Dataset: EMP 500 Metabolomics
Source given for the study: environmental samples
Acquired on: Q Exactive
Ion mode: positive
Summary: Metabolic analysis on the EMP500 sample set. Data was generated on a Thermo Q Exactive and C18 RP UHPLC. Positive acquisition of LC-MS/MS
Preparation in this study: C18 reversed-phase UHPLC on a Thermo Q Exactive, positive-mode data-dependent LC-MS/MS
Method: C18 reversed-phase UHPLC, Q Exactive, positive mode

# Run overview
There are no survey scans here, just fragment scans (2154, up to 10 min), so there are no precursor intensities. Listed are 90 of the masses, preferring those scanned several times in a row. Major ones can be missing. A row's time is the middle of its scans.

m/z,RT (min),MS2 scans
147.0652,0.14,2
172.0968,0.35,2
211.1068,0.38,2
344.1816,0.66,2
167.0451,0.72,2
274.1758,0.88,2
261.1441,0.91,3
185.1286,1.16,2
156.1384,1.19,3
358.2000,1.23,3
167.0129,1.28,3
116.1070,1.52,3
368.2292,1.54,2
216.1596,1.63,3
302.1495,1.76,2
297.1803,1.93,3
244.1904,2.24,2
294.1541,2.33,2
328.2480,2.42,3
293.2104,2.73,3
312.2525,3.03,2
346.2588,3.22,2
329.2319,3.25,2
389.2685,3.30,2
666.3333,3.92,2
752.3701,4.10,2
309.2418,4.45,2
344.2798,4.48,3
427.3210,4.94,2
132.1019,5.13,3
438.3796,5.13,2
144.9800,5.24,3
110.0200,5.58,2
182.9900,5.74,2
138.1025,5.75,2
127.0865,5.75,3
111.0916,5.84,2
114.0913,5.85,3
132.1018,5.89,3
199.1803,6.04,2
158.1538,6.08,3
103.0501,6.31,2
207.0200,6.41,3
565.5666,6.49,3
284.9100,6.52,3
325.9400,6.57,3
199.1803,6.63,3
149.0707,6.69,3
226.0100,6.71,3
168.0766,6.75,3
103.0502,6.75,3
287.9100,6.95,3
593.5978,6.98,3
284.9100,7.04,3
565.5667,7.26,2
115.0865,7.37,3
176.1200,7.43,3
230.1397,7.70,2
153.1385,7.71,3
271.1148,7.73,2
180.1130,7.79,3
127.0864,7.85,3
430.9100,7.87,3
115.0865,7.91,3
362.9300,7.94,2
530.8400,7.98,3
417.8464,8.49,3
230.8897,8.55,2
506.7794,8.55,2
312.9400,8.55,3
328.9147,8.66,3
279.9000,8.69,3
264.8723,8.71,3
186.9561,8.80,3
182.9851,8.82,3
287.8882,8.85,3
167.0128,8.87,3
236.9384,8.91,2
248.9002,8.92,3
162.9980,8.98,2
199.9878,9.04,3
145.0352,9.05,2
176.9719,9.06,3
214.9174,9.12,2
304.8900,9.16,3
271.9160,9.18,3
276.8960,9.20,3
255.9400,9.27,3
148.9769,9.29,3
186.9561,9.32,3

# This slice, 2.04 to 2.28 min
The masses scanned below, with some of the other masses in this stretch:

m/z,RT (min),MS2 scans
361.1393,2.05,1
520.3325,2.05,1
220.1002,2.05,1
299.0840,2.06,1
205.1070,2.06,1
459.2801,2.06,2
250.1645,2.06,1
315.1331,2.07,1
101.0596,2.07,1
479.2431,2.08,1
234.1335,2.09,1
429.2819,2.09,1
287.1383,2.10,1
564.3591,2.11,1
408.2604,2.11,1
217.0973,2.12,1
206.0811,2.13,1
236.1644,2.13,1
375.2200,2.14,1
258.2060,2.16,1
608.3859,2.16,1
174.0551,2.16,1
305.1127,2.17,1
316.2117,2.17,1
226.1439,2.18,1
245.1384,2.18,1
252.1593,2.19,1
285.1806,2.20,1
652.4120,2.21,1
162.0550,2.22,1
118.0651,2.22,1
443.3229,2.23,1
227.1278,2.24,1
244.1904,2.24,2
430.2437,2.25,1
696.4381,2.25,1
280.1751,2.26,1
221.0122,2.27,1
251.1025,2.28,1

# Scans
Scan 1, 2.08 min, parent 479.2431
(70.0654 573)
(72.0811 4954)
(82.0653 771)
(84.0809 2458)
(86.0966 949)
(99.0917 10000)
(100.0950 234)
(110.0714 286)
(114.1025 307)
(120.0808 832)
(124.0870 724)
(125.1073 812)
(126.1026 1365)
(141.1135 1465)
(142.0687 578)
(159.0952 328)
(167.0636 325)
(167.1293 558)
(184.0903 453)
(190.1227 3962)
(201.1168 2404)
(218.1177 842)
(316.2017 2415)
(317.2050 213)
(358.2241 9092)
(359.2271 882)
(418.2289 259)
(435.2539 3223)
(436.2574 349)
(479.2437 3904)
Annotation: Fragments: 358.2241 C19H28N5O2+, 99.0917 C5H11N2+. Best ion formula, uncertain: C22H35N6O4S+. Estimated probability 0.53.

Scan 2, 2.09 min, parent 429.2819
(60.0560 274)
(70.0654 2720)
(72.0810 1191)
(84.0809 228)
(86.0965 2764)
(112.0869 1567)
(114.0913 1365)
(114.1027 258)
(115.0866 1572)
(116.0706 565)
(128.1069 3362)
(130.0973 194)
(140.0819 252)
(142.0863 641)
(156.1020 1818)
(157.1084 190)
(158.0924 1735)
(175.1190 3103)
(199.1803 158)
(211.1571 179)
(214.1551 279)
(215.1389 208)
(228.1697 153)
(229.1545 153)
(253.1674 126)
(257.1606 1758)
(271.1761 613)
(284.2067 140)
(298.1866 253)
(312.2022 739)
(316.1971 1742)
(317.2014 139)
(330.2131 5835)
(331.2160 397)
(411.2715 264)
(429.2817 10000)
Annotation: C19H37N6O5+; most likely C19H36N6O5 as [M+H]+. No structure assigned. Estimated probability 0.98.

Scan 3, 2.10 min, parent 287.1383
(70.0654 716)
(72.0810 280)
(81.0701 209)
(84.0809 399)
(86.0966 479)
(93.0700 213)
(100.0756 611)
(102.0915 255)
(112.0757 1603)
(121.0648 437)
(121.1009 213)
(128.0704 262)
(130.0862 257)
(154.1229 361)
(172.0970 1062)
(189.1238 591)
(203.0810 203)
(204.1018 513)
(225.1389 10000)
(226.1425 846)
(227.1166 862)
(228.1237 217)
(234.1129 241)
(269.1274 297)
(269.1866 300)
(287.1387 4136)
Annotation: C16H19N2O3+; most likely C16H18N2O3 as [M+H]+. No structure assigned. Estimated probability 0.70.

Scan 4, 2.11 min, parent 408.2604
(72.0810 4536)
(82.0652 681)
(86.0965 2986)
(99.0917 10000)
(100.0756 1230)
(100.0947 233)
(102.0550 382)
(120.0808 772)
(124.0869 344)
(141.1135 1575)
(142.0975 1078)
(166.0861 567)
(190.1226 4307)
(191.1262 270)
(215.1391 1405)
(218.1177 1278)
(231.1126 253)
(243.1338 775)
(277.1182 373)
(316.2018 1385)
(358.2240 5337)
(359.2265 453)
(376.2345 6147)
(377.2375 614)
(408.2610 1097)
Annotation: Best ion formula, uncertain: C20H34N5O4+. Estimated probability 0.53.

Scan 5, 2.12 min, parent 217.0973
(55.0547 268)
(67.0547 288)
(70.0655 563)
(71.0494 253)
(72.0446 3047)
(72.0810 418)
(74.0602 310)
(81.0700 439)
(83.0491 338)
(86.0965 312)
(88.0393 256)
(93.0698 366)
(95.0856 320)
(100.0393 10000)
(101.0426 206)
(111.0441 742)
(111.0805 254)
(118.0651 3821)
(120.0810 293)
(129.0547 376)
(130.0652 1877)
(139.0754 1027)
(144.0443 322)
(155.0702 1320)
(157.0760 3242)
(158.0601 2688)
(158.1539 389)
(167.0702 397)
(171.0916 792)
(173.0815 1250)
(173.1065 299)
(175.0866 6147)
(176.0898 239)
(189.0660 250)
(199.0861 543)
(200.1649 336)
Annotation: Tentatively N-Acetyl-beta-oxotryptamine, CC(=O)NCC(=O)c1c[nH]c2ccccc12 (C12H12N2O2, [M+H]+). Estimated probability 0.66.
Chance of each structure for C12H12N2O2 [M+H]+: N-Acetyl-beta-oxotryptamine, CC(=O)NCC(=O)c1c[nH]c2ccccc12 0.66 | N-[(1S)-1-(1H-indol-3-yl)-2-oxoethyl]acetamide, CC(=O)NC(C=O)c1c[nH]c2ccccc12 0.04 | something else 0.30

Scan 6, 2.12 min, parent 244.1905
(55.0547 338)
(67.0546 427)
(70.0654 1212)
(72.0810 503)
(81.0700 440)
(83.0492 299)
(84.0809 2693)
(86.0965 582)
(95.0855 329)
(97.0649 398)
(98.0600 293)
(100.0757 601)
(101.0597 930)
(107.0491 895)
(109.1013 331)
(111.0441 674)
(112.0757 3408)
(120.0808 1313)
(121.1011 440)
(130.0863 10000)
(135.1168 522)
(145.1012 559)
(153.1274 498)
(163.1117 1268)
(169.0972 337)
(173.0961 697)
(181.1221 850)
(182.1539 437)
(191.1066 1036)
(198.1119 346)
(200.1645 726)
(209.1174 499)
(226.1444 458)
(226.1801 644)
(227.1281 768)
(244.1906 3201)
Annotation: Assigned product ions: 130.0863 C6H12NO2+, 120.0808 C8H10N+, 112.0757 C6H10NO+, 84.0809 C5H10N+. Composition C13H26NO3+; not identified further. Estimated probability 0.95.

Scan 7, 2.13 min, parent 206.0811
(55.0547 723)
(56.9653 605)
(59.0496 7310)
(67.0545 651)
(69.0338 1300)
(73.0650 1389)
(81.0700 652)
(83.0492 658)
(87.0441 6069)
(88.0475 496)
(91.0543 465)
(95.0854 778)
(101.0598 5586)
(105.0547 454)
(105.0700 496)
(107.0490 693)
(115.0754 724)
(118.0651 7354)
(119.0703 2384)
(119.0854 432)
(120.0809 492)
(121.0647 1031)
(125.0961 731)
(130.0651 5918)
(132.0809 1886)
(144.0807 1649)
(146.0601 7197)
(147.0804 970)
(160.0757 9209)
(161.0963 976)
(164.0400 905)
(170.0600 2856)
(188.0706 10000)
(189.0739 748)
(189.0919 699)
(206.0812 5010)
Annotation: Fragments: 188.0706 C11H10NO2+, 160.0757 C10H10NO+, 146.0601 C9H8NO+, 118.0651 C8H8N+. Tentative: Indolelactic acid (C11H11NO3, [M+H]+), [nH]1cc(CC(O)C(=O)O)c2ccccc12, or a close isomer.

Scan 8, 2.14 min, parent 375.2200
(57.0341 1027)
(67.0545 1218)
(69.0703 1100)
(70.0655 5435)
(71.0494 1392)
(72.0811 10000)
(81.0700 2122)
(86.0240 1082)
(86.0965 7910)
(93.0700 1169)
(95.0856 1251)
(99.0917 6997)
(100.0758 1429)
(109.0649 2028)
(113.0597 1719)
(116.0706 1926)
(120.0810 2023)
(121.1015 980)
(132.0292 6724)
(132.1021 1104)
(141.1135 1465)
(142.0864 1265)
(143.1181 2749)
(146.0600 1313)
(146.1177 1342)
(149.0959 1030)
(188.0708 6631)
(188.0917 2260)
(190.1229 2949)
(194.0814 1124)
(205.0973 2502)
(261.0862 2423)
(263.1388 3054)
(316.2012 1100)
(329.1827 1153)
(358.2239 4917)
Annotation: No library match. Formula: undetermined. Small ions: 143.1181 C7H15N2O+, 99.0917 C5H11N2+, 86.0965 C5H12N+, 72.0811 C4H10N+, 70.0655 C4H8N+. Commonly read as 86.0965 (leucine or isoleucine immonium), 70.0655 (proline immonium), though other structures fit.

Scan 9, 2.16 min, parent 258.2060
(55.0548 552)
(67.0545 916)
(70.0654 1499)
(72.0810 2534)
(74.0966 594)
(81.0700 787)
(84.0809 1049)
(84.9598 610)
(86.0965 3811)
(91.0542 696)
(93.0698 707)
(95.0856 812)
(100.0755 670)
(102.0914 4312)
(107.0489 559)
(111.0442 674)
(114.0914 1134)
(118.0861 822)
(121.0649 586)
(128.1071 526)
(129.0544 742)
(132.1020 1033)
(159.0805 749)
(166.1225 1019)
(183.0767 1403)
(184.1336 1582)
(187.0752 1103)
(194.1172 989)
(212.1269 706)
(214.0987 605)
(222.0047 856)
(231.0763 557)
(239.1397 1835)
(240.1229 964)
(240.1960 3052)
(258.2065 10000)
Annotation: Assigned product ions: 240.1960 C14H26NO2+, 102.0914 C5H12NO+, 86.0965 C5H12N+, 72.0810 C4H10N+. Composition C14H28NO3+; not identified further. Estimated probability 0.96.

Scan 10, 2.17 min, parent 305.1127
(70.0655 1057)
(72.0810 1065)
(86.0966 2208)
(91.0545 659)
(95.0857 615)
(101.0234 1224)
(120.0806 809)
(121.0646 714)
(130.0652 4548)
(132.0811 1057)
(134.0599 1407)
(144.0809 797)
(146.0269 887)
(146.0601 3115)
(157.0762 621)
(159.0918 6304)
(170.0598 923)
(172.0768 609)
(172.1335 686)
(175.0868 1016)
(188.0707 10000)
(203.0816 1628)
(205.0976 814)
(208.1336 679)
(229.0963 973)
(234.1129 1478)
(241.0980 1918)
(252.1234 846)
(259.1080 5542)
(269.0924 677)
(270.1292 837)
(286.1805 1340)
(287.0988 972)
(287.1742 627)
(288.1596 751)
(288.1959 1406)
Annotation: Marker ions: 159.0918 tryptophan immonium. C15H16N2O5, [M+H]+: 2-(3-carboxypropanoylamino)-3-indol-3-ylpropanoic acid or an isomer (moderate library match). O=C(O)CCC(O)=NC(Cc1c[nH]c2ccccc12)C(=O)O

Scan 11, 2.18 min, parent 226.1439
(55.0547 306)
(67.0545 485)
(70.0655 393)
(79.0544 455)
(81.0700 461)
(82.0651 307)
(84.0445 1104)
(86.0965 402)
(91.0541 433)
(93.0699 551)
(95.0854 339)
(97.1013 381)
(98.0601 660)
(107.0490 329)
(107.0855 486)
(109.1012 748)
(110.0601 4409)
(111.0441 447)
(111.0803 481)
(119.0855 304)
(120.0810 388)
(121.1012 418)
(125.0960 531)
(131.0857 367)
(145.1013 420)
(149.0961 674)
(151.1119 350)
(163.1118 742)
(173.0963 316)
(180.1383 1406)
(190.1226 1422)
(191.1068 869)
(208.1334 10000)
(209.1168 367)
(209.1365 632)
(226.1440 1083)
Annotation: C12H20NO3+; most likely C12H19NO3 as [M+H]+. No structure assigned. Estimated probability 0.81.

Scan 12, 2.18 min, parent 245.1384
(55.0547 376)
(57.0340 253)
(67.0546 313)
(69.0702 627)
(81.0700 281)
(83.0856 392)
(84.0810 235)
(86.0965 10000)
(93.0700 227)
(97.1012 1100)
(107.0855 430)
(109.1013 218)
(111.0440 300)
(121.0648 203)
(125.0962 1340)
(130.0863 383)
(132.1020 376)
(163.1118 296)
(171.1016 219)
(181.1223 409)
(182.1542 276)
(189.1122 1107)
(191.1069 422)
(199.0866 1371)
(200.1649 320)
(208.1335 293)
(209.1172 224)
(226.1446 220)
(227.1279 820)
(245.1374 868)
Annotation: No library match. Formula: undetermined. Small ions: 125.0962 C8H13O+, 97.1012 C7H13+, 86.0965 C5H12N+, 69.0702 C5H9+. Commonly read as 86.0965 (leucine or isoleucine immonium), though other structures fit.

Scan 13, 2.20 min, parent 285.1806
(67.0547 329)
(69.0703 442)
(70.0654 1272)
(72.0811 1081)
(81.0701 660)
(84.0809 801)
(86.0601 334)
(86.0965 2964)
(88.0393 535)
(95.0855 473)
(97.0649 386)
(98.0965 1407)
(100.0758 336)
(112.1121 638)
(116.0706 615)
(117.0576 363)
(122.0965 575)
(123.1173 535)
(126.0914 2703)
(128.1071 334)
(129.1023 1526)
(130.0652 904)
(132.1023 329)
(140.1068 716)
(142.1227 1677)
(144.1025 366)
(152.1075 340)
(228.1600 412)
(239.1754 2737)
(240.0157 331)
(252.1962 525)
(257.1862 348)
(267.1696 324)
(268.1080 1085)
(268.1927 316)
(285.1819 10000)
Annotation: Fragments: 239.1754 C13H23N2O2+, 142.1227 C8H16NO+, 129.1023 C6H13N2O+, 126.0914 C7H12NO+, 98.0965 C6H12N+, 86.0965 C5H12N+. C14H25N2O4+; most likely C14H24N2O4 as [M+H]+. No structure assigned. Estimated probability 0.82.

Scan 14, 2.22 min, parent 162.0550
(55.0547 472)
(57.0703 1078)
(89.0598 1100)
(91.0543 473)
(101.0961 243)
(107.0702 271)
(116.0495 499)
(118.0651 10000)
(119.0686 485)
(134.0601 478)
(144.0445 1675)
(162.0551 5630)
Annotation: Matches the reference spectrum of Indole-3-carboxylic acid. Formula C9H7NO2, ion [M+H]+, structure O=C(O)c1c[nH]c2ccccc12.

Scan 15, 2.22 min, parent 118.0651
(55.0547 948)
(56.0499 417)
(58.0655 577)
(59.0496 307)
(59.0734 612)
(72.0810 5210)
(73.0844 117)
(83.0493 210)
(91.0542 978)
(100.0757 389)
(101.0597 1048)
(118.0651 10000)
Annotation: Composition C8H8N+; not identified further. Possibly formed in the source.

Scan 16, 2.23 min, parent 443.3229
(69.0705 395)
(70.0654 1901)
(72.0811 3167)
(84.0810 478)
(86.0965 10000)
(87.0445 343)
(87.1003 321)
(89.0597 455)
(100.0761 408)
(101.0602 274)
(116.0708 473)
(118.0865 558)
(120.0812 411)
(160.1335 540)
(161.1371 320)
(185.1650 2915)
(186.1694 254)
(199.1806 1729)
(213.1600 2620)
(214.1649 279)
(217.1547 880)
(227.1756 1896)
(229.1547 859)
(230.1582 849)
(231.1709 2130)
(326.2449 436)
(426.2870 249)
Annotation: Fragment formulas: 86.0965 C5H12N+, 72.0811 C4H10N+. C22H43N4O5+; most likely C22H42N4O5 as [M+H]+. No structure assigned. Estimated probability 0.94.
Chance of each structure for C22H42N4O5 [M+H]+: CC(C)CC(NC(=O)C(NC(=O)C(CC(C)C)NC(=O)C(N)C(C)C)C(C)C)C(=O)O 0.11 | something else 0.89

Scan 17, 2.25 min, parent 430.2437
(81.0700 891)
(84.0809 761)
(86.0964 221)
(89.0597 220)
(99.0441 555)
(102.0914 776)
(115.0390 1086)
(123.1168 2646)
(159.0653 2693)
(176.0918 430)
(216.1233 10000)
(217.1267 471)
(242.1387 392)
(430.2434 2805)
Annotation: [M+H]+ of C21H35NO8, probably COC(=O)CCC(=O)OCCN1C(C)(C)CC(OC(=O)CCC(=O)OC)CC1(C)C. Estimated probability 0.78.
Chance of each structure for C21H35NO8 [M+H]+: COC(=O)CCC(=O)OCCN1C(C)(C)CC(OC(=O)CCC(=O)OC)CC1(C)C 0.78 | something else 0.22

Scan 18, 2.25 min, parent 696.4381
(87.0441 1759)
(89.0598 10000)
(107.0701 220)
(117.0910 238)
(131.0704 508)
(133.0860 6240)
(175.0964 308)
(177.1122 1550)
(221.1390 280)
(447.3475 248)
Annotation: [M+NH4]+ of C30H62O16, probably HO-PEG15-OH, OCCOCCOCCOCCOCCOCCOCCOCCOCCOCCOCCOCCOCCOCCOCCO. Estimated probability 0.89.
Chance of each structure for C30H62O16 [M+NH4]+: HO-PEG15-OH, OCCOCCOCCOCCOCCOCCOCCOCCOCCOCCOCCOCCOCCOCCOCCO 0.89 | something else 0.11

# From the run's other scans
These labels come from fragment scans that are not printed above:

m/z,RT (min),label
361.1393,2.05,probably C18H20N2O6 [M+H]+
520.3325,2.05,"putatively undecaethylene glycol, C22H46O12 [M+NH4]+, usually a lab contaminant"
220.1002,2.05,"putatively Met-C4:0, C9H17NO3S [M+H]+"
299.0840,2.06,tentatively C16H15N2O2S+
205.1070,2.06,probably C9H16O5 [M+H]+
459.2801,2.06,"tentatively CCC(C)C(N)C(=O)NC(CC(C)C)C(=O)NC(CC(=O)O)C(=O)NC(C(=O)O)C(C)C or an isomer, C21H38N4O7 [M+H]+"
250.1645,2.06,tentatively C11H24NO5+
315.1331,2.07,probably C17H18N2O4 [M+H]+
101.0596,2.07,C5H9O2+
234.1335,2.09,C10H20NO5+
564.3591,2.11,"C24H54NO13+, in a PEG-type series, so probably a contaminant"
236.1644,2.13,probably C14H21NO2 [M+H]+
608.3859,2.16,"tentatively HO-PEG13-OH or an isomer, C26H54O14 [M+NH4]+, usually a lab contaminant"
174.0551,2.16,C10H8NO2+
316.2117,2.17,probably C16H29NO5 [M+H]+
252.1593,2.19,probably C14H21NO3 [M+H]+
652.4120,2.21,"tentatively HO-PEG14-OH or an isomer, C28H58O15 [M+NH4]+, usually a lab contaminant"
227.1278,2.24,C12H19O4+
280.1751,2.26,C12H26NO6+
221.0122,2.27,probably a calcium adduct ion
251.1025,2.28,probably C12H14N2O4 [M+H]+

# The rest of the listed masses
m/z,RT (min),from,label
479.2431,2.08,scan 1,tentatively C22H35N6O4S+
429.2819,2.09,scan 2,probably C19H36N6O5 [M+H]+
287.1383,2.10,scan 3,probably C16H18N2O3 [M+H]+
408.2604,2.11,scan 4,tentatively C20H34N5O4+
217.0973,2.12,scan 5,"tentatively N-Acetyl-beta-oxotryptamine, C12H12N2O2 [M+H]+"
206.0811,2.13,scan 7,"tentatively Indolelactic acid or an isomer, C11H11NO3 [M+H]+"
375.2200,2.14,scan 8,not assigned
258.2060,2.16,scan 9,C14H28NO3+
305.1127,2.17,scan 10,"tentatively 2-(3-carboxypropanoylamino)-3-indol-3-ylpropanoic acid or an isomer, C15H16N2O5 [M+H]+"
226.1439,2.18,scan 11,probably C12H19NO3 [M+H]+
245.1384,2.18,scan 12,not assigned
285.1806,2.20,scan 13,probably C14H24N2O4 [M+H]+
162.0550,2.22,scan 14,"putatively Indole-3-carboxylic acid, C9H7NO2 [M+H]+"
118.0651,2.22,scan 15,probably C8H8N+
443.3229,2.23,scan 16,probably C22H42N4O5 [M+H]+
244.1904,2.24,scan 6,C13H26NO3+
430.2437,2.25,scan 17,"likely COC(=O)CCC(=O)OCCN1C(C)(C)CC(OC(=O)CCC(=O)OC)CC1(C)C, C21H35NO8 [M+H]+, usually a lab contaminant"
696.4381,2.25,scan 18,"likely HO-PEG15-OH, C30H62O16 [M+NH4]+, usually a lab contaminant"